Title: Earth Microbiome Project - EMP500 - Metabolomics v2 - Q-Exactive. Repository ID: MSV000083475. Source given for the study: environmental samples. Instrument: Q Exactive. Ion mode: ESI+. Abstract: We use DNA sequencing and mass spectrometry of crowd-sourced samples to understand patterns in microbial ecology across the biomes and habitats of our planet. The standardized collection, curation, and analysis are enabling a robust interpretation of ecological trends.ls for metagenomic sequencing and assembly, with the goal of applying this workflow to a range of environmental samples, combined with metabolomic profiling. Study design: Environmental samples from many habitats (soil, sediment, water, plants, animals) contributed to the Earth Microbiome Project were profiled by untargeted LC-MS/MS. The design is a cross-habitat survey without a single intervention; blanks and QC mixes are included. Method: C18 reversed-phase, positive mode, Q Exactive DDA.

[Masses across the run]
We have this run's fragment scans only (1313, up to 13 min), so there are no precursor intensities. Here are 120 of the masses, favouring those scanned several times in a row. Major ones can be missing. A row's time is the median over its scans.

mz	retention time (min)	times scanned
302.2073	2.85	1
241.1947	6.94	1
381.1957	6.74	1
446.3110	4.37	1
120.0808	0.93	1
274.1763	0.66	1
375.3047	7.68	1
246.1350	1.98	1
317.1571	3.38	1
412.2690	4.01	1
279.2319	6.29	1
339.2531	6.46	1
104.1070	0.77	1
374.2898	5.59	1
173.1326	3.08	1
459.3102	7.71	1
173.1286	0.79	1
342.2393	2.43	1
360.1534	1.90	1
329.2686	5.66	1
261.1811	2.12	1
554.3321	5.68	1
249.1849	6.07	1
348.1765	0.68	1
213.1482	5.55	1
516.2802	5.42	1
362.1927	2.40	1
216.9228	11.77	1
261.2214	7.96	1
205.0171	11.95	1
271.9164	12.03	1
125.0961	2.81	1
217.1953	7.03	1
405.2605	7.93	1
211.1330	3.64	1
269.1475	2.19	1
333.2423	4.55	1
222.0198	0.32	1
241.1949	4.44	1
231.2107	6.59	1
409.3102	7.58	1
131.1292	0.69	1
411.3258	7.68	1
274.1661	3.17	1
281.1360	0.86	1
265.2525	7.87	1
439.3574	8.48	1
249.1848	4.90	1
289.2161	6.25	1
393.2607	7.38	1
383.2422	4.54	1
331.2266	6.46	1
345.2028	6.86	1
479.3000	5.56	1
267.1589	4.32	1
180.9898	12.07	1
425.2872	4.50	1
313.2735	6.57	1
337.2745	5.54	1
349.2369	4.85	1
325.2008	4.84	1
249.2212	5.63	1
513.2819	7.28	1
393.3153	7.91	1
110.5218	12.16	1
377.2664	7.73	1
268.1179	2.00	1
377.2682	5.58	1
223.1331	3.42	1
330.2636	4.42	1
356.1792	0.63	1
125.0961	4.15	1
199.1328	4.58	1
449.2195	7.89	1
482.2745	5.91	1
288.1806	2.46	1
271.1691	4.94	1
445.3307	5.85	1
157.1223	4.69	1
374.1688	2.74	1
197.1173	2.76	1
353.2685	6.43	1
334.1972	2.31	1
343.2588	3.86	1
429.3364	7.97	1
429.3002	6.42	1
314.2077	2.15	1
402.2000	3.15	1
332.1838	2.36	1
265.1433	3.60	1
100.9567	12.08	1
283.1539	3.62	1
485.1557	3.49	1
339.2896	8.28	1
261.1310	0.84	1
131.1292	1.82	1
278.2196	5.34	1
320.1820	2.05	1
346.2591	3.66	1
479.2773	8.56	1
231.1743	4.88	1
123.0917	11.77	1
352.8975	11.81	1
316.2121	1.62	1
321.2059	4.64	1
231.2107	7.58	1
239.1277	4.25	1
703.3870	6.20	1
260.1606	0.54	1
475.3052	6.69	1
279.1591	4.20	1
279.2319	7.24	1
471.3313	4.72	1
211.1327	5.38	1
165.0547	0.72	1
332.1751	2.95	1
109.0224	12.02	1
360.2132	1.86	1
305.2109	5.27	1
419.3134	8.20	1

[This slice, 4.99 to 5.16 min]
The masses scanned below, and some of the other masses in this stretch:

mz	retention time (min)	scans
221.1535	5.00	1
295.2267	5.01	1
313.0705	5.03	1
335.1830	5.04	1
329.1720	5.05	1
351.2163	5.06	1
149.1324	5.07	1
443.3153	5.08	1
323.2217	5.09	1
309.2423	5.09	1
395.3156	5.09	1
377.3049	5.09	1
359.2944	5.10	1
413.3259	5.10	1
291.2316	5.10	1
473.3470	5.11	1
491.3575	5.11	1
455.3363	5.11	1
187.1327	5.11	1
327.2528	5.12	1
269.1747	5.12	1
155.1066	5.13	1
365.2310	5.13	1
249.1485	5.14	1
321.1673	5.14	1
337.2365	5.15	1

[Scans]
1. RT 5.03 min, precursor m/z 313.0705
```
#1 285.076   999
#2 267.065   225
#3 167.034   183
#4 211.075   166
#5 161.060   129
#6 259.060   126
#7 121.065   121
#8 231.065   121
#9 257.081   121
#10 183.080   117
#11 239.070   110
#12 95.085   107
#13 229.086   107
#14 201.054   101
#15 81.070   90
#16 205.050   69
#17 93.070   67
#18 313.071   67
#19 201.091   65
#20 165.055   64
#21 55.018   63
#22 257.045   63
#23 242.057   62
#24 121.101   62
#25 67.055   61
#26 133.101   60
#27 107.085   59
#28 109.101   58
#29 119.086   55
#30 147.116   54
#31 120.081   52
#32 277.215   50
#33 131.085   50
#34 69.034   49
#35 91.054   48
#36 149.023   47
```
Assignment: Composition C17H13O6+; not identified further. (p = 1.00).
Chance of each structure for C17H12O6 [M+H]+: Aflatoxin b1, COc1cc2c(c3oc(=O)c4c(c13)CCC4=O)C1C=COC1O2 18%; not listed 82%
Peak assignments: 313.071 = C17H13O6+ precursor; 285.076 = C16H13O5+ (loss of CO); 267.065 = C16H11O4+ (loss of CH2O2); 259.060 = C14H11O5+ (loss of C3H2O); 257.081 = C15H13O4+ (loss of C2O2); 257.045 = C14H9O5+ (loss of C3H4O); 239.070 = C15H11O3+ (loss of C2H2O3); 231.065 = C13H11O4+ (loss of C4H2O2); 229.086 = C14H13O3+ (loss of C3O3); 211.075 = C14H11O2+; 205.050 = C11H9O4+; 201.054 = C12H9O3+; 183.080 = C13H11O+; 167.034 = C8H7O4+; 165.055 = C9H9O3+; 161.060 = C10H9O2+; 149.023 = C8H5O3+; 91.054 = C7H7+; 69.034 = C4H5O+; 67.055 = C5H7+; 55.018 = C3H3O+

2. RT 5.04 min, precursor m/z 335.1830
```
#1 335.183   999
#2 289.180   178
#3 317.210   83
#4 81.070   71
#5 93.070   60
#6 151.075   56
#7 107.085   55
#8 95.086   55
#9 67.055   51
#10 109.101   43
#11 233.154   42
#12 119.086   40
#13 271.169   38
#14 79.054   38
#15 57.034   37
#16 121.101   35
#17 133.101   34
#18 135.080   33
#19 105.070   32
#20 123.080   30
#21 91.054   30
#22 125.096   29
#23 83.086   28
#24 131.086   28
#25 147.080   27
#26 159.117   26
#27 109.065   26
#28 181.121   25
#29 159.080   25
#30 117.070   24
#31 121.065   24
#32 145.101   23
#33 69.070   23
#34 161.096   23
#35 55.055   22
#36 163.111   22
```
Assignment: Composition C17H28NaO5+; not identified further. This ion alone may not settle the call. (p = 0.95).
Peak assignments: 335.183 = C17H28NaO5+ precursor; 233.154 = C15H21O2+; 181.121 = C11H17O2+; 163.111 = C11H15O+; 161.096 = C11H13O+; 159.117 = C12H15+; 159.080 = C11H11O+; 151.075 = C9H11O2+; 147.080 = C10H11O+; 145.101 = C11H13+; 135.080 = C9H11O+; 131.086 = C10H11+; 125.096 = C8H13O+; 123.080 = C8H11O+; 121.065 = C8H9O+; 119.086 = C9H11+; 117.070 = C9H9+; 109.101 = C8H13+; 109.065 = C7H9O+; 107.085 = C8H11+; 105.070 = C8H9+; 95.086 = C7H11+; 93.070 = C7H9+; 91.054 = C7H7+; 83.086 = C6H11+; 81.070 = C6H9+; 79.054 = C6H7+; 69.070 = C5H9+; 67.055 = C5H7+; 57.034 = C3H5O+; 55.055 = C4H7+

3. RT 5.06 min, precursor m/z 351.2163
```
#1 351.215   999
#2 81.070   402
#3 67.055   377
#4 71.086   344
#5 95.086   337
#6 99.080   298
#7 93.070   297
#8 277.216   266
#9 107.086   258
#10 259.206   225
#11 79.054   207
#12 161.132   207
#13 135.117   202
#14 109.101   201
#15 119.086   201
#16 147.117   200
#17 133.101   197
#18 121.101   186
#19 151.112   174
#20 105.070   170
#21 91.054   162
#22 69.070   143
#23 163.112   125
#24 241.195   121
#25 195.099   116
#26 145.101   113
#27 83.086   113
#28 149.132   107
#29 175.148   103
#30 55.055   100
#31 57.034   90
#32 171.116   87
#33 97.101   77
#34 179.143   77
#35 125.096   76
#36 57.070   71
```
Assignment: Probably FA 20:5;O3, C20H30O5, as [M+H]+. A better scan would help confirm this. (p = 0.71).
Peak assignments: 351.215 = C20H31O5+ precursor; 277.216 = C18H29O2+ (loss of C2H2O3); 259.206 = C18H27O+ (loss of C2H4O4); 241.195 = C18H25+; 179.143 = C12H19O+; 175.148 = C13H19+; 171.116 = C13H15+; 163.112 = C11H15O+; 161.132 = C12H17+; 151.112 = C10H15O+; 149.132 = C11H17+; 145.101 = C11H13+; 125.096 = C8H13O+; 119.086 = C9H11+; 109.101 = C8H13+; 107.086 = C8H11+; 105.070 = C8H9+; 99.080 = C6H11O+; 97.101 = C7H13+; 95.086 = C7H11+; 93.070 = C7H9+; 91.054 = C7H7+; 83.086 = C6H11+; 81.070 = C6H9+; 79.054 = C6H7+; 71.086 = C5H11+; 69.070 = C5H9+; 67.055 = C5H7+; 57.070 = C4H9+; 57.034 = C3H5O+; 55.055 = C4H7+

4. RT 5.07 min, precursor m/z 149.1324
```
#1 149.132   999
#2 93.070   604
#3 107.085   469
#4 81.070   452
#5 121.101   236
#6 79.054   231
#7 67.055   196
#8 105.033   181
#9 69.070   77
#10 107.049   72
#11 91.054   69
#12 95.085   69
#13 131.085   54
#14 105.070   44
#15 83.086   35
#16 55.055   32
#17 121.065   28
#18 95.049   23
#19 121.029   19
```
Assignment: Composition C11H17+; not identified further. (p = 1.00).
Peak assignments: 149.132 = C11H17+ precursor; 107.085 = C8H11+ (loss of C3H6); 105.070 = C8H9+ (loss of C3H8); 95.085 = C7H11+ (loss of C4H6); 93.070 = C7H9+ (loss of C4H8); 91.054 = C7H7+ (loss of C4H10); 83.086 = C6H11+ (loss of C5H6); 81.070 = C6H9+ (loss of C5H8); 79.054 = C6H7+ (loss of C5H10); 69.070 = C5H9+ (loss of C6H8); 67.055 = C5H7+ (loss of C6H10); 55.055 = C4H7+ (loss of C7H10)

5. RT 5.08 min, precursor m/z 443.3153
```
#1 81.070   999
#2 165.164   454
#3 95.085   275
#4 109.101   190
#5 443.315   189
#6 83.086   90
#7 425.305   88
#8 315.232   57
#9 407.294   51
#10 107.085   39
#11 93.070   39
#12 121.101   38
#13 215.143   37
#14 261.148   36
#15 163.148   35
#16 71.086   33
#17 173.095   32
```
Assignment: Composition C28H43O4+; not identified further. (p = 1.00).
Peak assignments: 443.315 = C28H43O4+ precursor; 425.305 = C28H41O3+ (loss of H2O); 407.294 = C28H39O2+ (loss of 2 H2O); 315.232 = C21H31O2+; 165.164 = C12H21+; 109.101 = C8H13+; 95.085 = C7H11+; 83.086 = C6H11+; 81.070 = C6H9+

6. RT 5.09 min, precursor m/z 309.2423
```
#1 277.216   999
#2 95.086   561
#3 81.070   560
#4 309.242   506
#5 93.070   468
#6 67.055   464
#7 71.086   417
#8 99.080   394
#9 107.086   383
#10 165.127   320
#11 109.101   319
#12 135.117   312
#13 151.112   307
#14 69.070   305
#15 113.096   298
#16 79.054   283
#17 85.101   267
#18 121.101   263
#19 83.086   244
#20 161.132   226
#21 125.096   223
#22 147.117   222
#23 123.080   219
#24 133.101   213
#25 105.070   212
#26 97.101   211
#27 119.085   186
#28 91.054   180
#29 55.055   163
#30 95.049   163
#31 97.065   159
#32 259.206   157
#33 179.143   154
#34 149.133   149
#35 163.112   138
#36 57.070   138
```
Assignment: Level 3: related to FA 18:3;O, with +CH2 (+14.0157 Da). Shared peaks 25, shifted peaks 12. Ion C19H33O3+, neutral C19H32O3. Likely change: one more CH2 (methylated form or homolog). The scaffold is a hypothesis.
Peak assignments: 309.242 = C19H33O3+ precursor; 277.216 = C18H29O2+ (loss of CH4O); 179.143 = C12H19O+; 165.127 = C11H17O+; 163.112 = C11H15O+; 161.132 = C12H17+; 151.112 = C10H15O+; 149.133 = C11H17+; 125.096 = C8H13O+; 123.080 = C8H11O+; 119.085 = C9H11+; 113.096 = C7H13O+; 109.101 = C8H13+; 107.086 = C8H11+; 105.070 = C8H9+; 99.080 = C6H11O+; 97.101 = C7H13+; 97.065 = C6H9O+; 95.086 = C7H11+; 95.049 = C6H7O+; 93.070 = C7H9+; 91.054 = C7H7+; 85.101 = C6H13+; 83.086 = C6H11+; 81.070 = C6H9+; 79.054 = C6H7+; 71.086 = C5H11+; 69.070 = C5H9+; 67.055 = C5H7+; 57.070 = C4H9+; 55.055 = C4H7+

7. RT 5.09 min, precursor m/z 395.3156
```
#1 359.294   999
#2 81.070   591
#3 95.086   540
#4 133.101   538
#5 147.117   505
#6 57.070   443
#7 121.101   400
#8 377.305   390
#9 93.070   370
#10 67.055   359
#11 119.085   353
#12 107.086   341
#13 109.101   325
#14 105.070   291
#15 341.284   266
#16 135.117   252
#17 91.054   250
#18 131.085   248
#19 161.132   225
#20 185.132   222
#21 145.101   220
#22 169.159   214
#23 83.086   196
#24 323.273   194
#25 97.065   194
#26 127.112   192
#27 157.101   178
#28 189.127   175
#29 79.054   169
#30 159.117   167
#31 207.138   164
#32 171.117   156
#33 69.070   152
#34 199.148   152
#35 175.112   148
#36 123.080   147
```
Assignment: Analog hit: FA 18:2;O3 | [M+H-H2O]+ | delta +84.0939 | +C6H12. 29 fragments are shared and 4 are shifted. That gives C24H43O4+. Probably C6H12 more (longer chain); the site is not known. Treat the relationship as a lead only.
Peak assignments: 377.305 = C24H41O3+ (loss of H2O); 359.294 = C24H39O2+ (loss of 2 H2O); 341.284 = C24H37O+ (loss of 3 H2O); 323.273 = C24H35+; 171.117 = C13H15+; 161.132 = C12H17+; 159.117 = C12H15+; 145.101 = C11H13+; 131.085 = C10H11+; 123.080 = C8H11O+; 119.085 = C9H11+; 109.101 = C8H13+; 107.086 = C8H11+; 105.070 = C8H9+; 97.065 = C6H9O+; 95.086 = C7H11+; 93.070 = C7H9+; 91.054 = C7H7+; 83.086 = C6H11+; 81.070 = C6H9+; 79.054 = C6H7+; 69.070 = C5H9+; 67.055 = C5H7+

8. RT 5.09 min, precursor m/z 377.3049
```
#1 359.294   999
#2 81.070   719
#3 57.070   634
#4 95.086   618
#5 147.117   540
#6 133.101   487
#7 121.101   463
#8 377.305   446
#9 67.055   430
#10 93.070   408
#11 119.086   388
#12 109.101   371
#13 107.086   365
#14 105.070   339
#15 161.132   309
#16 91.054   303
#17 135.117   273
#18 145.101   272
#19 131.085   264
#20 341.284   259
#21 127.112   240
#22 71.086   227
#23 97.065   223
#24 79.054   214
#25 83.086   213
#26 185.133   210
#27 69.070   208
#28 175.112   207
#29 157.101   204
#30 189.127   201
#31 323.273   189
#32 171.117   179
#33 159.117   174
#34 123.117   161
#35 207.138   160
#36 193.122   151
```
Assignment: Composition C24H41O3+; not identified further. (p = 1.00).
Peak assignments: 377.305 = C24H41O3+ precursor; 359.294 = C24H39O2+ (loss of H2O); 341.284 = C24H37O+ (loss of 2 H2O); 323.273 = C24H35+ (loss of 3 H2O); 207.138 = C13H19O2+; 193.122 = C12H17O2+; 189.127 = C13H17O+; 185.133 = C14H17+; 175.112 = C12H15O+; 171.117 = C13H15+; 161.132 = C12H17+; 159.117 = C12H15+; 157.101 = C12H13+; 145.101 = C11H13+; 131.085 = C10H11+; 127.112 = C8H15O+; 123.117 = C9H15+; 119.086 = C9H11+; 109.101 = C8H13+; 107.086 = C8H11+; 105.070 = C8H9+; 97.065 = C6H9O+; 95.086 = C7H11+; 93.070 = C7H9+; 91.054 = C7H7+; 83.086 = C6H11+; 81.070 = C6H9+; 79.054 = C6H7+; 71.086 = C5H11+; 69.070 = C5H9+; 67.055 = C5H7+; 57.070 = C4H9+

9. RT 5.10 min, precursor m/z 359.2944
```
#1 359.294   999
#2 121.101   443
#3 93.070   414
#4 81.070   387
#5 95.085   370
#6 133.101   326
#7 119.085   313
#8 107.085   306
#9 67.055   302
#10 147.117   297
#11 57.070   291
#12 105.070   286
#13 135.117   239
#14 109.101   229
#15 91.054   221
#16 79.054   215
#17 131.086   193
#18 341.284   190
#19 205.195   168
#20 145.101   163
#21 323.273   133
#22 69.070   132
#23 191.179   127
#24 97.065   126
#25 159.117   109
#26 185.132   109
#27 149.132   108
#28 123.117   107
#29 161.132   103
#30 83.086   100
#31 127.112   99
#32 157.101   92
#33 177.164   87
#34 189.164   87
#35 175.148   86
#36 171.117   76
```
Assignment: Composition C24H39O2+; not identified further. (p = 1.00).
Peak assignments: 359.294 = C24H39O2+ precursor; 341.284 = C24H37O+ (loss of H2O); 323.273 = C24H35+ (loss of 2 H2O); 205.195 = C15H25+; 191.179 = C14H23+; 189.164 = C14H21+; 185.132 = C14H17+; 177.164 = C13H21+; 175.148 = C13H19+; 171.117 = C13H15+; 161.132 = C12H17+; 159.117 = C12H15+; 157.101 = C12H13+; 149.132 = C11H17+; 145.101 = C11H13+; 131.086 = C10H11+; 127.112 = C8H15O+; 123.117 = C9H15+; 119.085 = C9H11+; 109.101 = C8H13+; 107.085 = C8H11+; 105.070 = C8H9+; 97.065 = C6H9O+; 95.085 = C7H11+; 93.070 = C7H9+; 91.054 = C7H7+; 83.086 = C6H11+; 81.070 = C6H9+; 79.054 = C6H7+; 69.070 = C5H9+; 67.055 = C5H7+; 57.070 = C4H9+

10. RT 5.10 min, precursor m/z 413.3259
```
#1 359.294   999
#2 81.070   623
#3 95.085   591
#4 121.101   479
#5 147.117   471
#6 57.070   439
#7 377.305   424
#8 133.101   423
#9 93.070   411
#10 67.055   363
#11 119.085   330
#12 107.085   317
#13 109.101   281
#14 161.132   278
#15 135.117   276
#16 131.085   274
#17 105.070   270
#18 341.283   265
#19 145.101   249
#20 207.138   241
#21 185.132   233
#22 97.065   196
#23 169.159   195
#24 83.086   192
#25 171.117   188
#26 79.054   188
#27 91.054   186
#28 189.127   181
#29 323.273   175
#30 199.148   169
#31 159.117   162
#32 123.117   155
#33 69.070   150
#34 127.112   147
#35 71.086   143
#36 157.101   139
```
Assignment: Level 3: related to the [M+H]+ ion of 13,14-dihydro Prostaglandin F1-alpha, CCCCCC(O)CCC1C(O)CC(O)C1CCCCCCC(=O)O, with +C4H6 (+54.0470 Da). (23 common, 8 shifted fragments) Likely C24H44O5, observed as [M+H]+. The link is tentative.
Peak assignments: 377.305 = C24H41O3+ (loss of 2 H2O); 359.294 = C24H39O2+ (loss of 3 H2O); 341.283 = C24H37O+; 323.273 = C24H35+; 207.138 = C13H19O2+; 199.148 = C15H19+; 185.132 = C14H17+; 161.132 = C12H17+; 159.117 = C12H15+; 157.101 = C12H13+; 145.101 = C11H13+; 131.085 = C10H11+; 123.117 = C9H15+; 119.085 = C9H11+; 109.101 = C8H13+; 107.085 = C8H11+; 105.070 = C8H9+; 95.085 = C7H11+; 93.070 = C7H9+; 91.054 = C7H7+; 83.086 = C6H11+; 81.070 = C6H9+; 79.054 = C6H7+; 69.070 = C5H9+; 67.055 = C5H7+

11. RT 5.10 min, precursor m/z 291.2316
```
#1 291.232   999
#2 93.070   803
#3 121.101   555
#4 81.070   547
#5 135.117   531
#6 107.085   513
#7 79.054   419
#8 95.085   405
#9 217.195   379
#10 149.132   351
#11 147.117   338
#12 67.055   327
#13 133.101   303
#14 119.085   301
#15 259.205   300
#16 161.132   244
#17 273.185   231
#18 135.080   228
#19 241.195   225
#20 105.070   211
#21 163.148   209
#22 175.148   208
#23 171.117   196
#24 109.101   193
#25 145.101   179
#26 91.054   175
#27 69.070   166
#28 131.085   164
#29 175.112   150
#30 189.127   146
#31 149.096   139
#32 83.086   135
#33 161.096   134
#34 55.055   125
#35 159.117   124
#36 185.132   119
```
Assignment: Composition C19H31O2+; not identified further. (p = 1.00). Class: Fatty Acyls.
Peak assignments: 291.232 = C19H31O2+ precursor; 259.205 = C18H27O+ (loss of CH4O); 241.195 = C18H25+; 217.195 = C16H25+ (loss of C3H6O2); 189.127 = C13H17O+; 175.148 = C13H19+; 175.112 = C12H15O+; 163.148 = C12H19+; 161.132 = C12H17+; 161.096 = C11H13O+; 159.117 = C12H15+; 149.132 = C11H17+; 149.096 = C10H13O+; 145.101 = C11H13+; 135.080 = C9H11O+; 131.085 = C10H11+; 119.085 = C9H11+; 109.101 = C8H13+; 107.085 = C8H11+; 105.070 = C8H9+; 95.085 = C7H11+; 93.070 = C7H9+; 91.054 = C7H7+; 83.086 = C6H11+; 81.070 = C6H9+; 79.054 = C6H7+; 69.070 = C5H9+; 67.055 = C5H7+; 55.055 = C4H7+

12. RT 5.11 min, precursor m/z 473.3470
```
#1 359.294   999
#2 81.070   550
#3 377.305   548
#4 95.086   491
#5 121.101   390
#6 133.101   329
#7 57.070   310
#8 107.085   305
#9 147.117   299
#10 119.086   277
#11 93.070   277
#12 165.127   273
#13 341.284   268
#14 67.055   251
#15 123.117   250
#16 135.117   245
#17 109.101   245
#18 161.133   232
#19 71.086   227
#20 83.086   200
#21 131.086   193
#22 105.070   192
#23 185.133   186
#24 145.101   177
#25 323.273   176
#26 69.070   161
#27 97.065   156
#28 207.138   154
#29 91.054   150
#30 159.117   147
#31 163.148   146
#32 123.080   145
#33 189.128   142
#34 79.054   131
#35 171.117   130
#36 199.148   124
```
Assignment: Candidate ion formulas, none certain: C26H49O7+, score 0.80. Top candidate: [M+H]+ of C26H48O7. Assuming C26H49O7+: peaks explained: 377.305 C24H41O3+, 359.294 C24H39O2+, 341.284 C24H37O+, 323.273 C24H35+, 207.138 C13H19O2+, 199.148 C15H19+, 189.128 C13H17O+, 185.133 C14H17+, 171.117 C13H15+, 165.127 C11H17O+, 163.148 C12H19+, 161.133 C12H17+, 159.117 C12H15+, 145.101 C11H13+, 131.086 C10H11+, 123.117 C9H15+, 123.080 C8H11O+, 119.086 C9H11+, 109.101 C8H13+, 107.085 C8H11+, 105.070 C8H9+, 97.065 C6H9O+, 95.086 C7H11+, 93.070 C7H9+, 91.054 C7H7+, 83.086 C6H11+, 81.070 C6H9+, 79.054 C6H7+, 71.086 C5H11+, 69.070 C5H9+, 67.055 C5H7+, 57.070 C4H9+.

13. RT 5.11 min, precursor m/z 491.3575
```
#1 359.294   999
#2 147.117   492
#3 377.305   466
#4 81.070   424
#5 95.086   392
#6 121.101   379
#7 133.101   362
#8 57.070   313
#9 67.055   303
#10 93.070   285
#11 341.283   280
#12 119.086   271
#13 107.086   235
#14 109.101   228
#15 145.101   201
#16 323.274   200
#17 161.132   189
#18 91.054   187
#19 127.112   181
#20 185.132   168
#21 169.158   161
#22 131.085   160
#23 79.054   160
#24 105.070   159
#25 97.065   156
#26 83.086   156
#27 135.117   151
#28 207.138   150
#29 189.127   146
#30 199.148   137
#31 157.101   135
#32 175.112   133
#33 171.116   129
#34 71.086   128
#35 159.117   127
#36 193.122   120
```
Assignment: Candidate ion formulas, none certain: C26H51O8+, score 0.80. Top candidate: [M+H]+ of C26H50O8. Assuming C26H51O8+: assigned product ions: 377.305 C24H41O3+, 359.294 C24H39O2+, 341.283 C24H37O+, 207.138 C13H19O2+, 199.148 C15H19+, 193.122 C12H17O2+, 189.127 C13H17O+, 185.132 C14H17+, 175.112 C12H15O+, 171.116 C13H15+, 169.158 C11H21O+, 161.132 C12H17+, 159.117 C12H15+, 157.101 C12H13+, 145.101 C11H13+, 131.085 C10H11+, 127.112 C8H15O+, 119.086 C9H11+, 109.101 C8H13+, 107.086 C8H11+, 105.070 C8H9+, 97.065 C6H9O+, 95.086 C7H11+, 93.070 C7H9+, 91.054 C7H7+, 83.086 C6H11+, 81.070 C6H9+, 79.054 C6H7+, 71.086 C5H11+, 67.055 C5H7+, 57.070 C4H9+.

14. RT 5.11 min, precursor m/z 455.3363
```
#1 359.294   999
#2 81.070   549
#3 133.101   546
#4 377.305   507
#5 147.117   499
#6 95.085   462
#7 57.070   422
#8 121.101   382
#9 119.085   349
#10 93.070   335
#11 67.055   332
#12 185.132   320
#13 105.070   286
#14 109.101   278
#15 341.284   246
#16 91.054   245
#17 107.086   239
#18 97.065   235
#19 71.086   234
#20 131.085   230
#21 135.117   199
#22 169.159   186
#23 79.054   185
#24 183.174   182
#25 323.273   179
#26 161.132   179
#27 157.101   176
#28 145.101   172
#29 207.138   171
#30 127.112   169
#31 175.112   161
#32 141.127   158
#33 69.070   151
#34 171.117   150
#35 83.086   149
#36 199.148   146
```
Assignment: Candidate ion formulas, none certain: C26H47O6+, score 0.82. Top candidate: [M+H]+ of C26H46O6. Assuming C26H47O6+: assigned ions: 377.305 C24H41O3+, 359.294 C24H39O2+, 341.284 C24H37O+, 323.273 C24H35+, 207.138 C13H19O2+, 199.148 C15H19+, 185.132 C14H17+, 183.174 C12H23O+, 175.112 C12H15O+, 171.117 C13H15+, 169.159 C11H21O+, 161.132 C12H17+, 157.101 C12H13+, 145.101 C11H13+, 141.127 C9H17O+, 131.085 C10H11+, 127.112 C8H15O+, 119.085 C9H11+, 109.101 C8H13+, 107.086 C8H11+, 105.070 C8H9+, 97.065 C6H9O+, 95.085 C7H11+, 93.070 C7H9+, 91.054 C7H7+, 83.086 C6H11+, 81.070 C6H9+, 79.054 C6H7+, 71.086 C5H11+, 69.070 C5H9+, 67.055 C5H7+, 57.070 C4H9+. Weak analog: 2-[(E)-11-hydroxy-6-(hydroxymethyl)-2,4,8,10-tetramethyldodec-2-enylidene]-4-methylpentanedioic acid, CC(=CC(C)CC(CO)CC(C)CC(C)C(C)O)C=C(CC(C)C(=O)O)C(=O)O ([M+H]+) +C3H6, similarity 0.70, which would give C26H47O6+.

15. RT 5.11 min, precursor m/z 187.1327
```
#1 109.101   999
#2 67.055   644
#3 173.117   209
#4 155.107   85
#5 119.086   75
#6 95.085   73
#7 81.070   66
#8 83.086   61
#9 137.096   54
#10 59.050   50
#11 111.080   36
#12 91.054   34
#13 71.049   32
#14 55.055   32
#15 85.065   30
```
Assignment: Composition C10H19O3+; not identified further. (p = 1.00).
Peak assignments: 173.117 = C9H17O3+ (loss of CH2); 155.107 = C9H15O2+ (loss of CH4O); 137.096 = C9H13O+; 119.086 = C9H11+; 109.101 = C8H13+ (loss of C2H6O3); 95.085 = C7H11+ (loss of C3H8O3); 83.086 = C6H11+; 81.070 = C6H9+; 67.055 = C5H7+; 59.050 = C3H7O+

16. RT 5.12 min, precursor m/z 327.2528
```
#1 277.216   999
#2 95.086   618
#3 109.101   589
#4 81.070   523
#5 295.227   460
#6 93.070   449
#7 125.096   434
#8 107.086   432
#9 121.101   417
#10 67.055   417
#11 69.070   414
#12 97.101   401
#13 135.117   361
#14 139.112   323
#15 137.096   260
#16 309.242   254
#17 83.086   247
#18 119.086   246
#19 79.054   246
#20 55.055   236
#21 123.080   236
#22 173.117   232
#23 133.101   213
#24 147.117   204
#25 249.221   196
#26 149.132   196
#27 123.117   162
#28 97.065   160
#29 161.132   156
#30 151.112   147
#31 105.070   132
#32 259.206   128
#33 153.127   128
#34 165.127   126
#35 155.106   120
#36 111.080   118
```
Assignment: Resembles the [M+H-H2O]+ spectrum of FA 18:1;O methyl ester (m/z 295.2632); the precursor differs by +O2. 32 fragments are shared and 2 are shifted. Ion formula C19H35O4+. Likely change: two more oxygens. Treat the relationship as a lead only.
Peak assignments: 295.227 = C18H31O3+ (loss of CH4O); 277.216 = C18H29O2+; 165.127 = C11H17O+; 161.132 = C12H17+; 155.106 = C9H15O2+; 153.127 = C10H17O+; 151.112 = C10H15O+; 149.132 = C11H17+; 139.112 = C9H15O+; 137.096 = C9H13O+; 125.096 = C8H13O+; 123.117 = C9H15+; 119.086 = C9H11+; 111.080 = C7H11O+; 109.101 = C8H13+; 107.086 = C8H11+; 105.070 = C8H9+; 97.101 = C7H13+; 97.065 = C6H9O+; 95.086 = C7H11+; 93.070 = C7H9+; 83.086 = C6H11+; 81.070 = C6H9+; 79.054 = C6H7+; 69.070 = C5H9+; 67.055 = C5H7+; 55.055 = C4H7+

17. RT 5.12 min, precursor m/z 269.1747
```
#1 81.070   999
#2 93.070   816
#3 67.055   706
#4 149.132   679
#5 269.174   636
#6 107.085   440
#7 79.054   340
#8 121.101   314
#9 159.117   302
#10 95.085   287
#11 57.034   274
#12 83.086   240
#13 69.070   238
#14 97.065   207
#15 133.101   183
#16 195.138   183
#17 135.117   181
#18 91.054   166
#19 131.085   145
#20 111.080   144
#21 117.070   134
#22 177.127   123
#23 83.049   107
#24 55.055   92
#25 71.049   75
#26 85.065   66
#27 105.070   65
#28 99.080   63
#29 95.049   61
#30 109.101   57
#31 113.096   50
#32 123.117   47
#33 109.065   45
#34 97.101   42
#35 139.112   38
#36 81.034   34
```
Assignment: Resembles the [M+H-H2O]+ spectrum of Dodecanedioic acid (O=C(O)CCCCCCCCCCC(=O)O, m/z 213.1485); the precursor differs by +C3H4O. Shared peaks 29, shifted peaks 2. That gives C15H25O4+. The link is tentative.
Peak assignments: 269.174 = C15H25O4+ precursor; 177.127 = C12H17O+ (loss of C3H8O3); 159.117 = C12H15+; 149.132 = C11H17+; 139.112 = C9H15O+; 131.085 = C10H11+; 123.117 = C9H15+; 117.070 = C9H9+; 113.096 = C7H13O+; 111.080 = C7H11O+; 109.101 = C8H13+; 107.085 = C8H11+; 105.070 = C8H9+; 99.080 = C6H11O+; 97.101 = C7H13+; 97.065 = C6H9O+; 95.085 = C7H11+; 93.070 = C7H9+; 91.054 = C7H7+; 85.065 = C5H9O+; 83.086 = C6H11+; 83.049 = C5H7O+; 81.070 = C6H9+; 79.054 = C6H7+; 71.049 = C4H7O+; 69.070 = C5H9+; 67.055 = C5H7+; 57.034 = C3H5O+; 55.055 = C4H7+

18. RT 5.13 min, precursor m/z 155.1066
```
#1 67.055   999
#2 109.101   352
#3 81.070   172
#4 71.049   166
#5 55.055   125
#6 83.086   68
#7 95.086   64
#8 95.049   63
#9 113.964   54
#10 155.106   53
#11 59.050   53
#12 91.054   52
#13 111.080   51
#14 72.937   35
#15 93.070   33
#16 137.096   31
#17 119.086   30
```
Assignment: C9H15O2+; most likely C9H14O2 as [M+H]+. No structure assigned. (p = 0.87).
Peak assignments: 155.106 = C9H15O2+ precursor; 111.080 = C7H11O+ (loss of C2H4O); 109.101 = C8H13+ (loss of CH2O2); 95.086 = C7H11+ (loss of C2H4O2); 95.049 = C6H7O+ (loss of C3H8O); 91.054 = C7H7+; 83.086 = C6H11+ (loss of C3H4O2); 81.070 = C6H9+ (loss of C3H6O2); 71.049 = C4H7O+ (loss of C5H8O); 67.055 = C5H7+ (loss of C4H8O2); 59.050 = C3H7O+ (loss of C6H8O); 55.055 = C4H7+

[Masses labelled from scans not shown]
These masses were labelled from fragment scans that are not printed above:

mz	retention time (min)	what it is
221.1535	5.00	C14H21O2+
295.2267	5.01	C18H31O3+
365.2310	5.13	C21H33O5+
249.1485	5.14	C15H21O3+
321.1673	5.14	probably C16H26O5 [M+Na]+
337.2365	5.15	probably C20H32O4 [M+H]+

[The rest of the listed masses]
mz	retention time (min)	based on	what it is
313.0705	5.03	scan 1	C17H13O6+
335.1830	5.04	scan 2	probably C17H28NaO5+
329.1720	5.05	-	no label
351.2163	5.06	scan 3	likely FA 20:5;O3, C20H30O5 [M+H]+
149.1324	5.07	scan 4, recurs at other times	C11H17+ (perhaps background, or a peak's tail)
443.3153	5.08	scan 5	C28H43O4+
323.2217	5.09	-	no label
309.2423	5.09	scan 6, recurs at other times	C19H33O3+ (perhaps background, or a peak's tail)
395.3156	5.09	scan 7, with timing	probably [M+H-H2O]+ of the molecule that gives 413.3259 (C24H44O5)
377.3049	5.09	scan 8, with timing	probably [M+H-2H2O]+ of the molecule that gives 413.3259 (C24H44O5)
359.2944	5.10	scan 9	C24H39O2+
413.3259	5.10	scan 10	probably C24H44O5 [M+H]+
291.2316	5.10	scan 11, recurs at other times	C19H31O2+ (perhaps background, or a peak's tail)
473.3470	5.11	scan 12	no label
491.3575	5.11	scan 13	no label
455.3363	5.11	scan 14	no label
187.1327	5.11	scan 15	C10H19O3+
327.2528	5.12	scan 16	C19H35O4+
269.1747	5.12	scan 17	C15H25O4+
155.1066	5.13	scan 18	probably C9H14O2 [M+H]+

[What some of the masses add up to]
- At 5.10 min, 3 masses probably come from one molecule, C24H44O5: 413.3259 [M+H]+, 395.3156 [M+H-H2O]+ and 377.3049 [M+H-2H2O]+.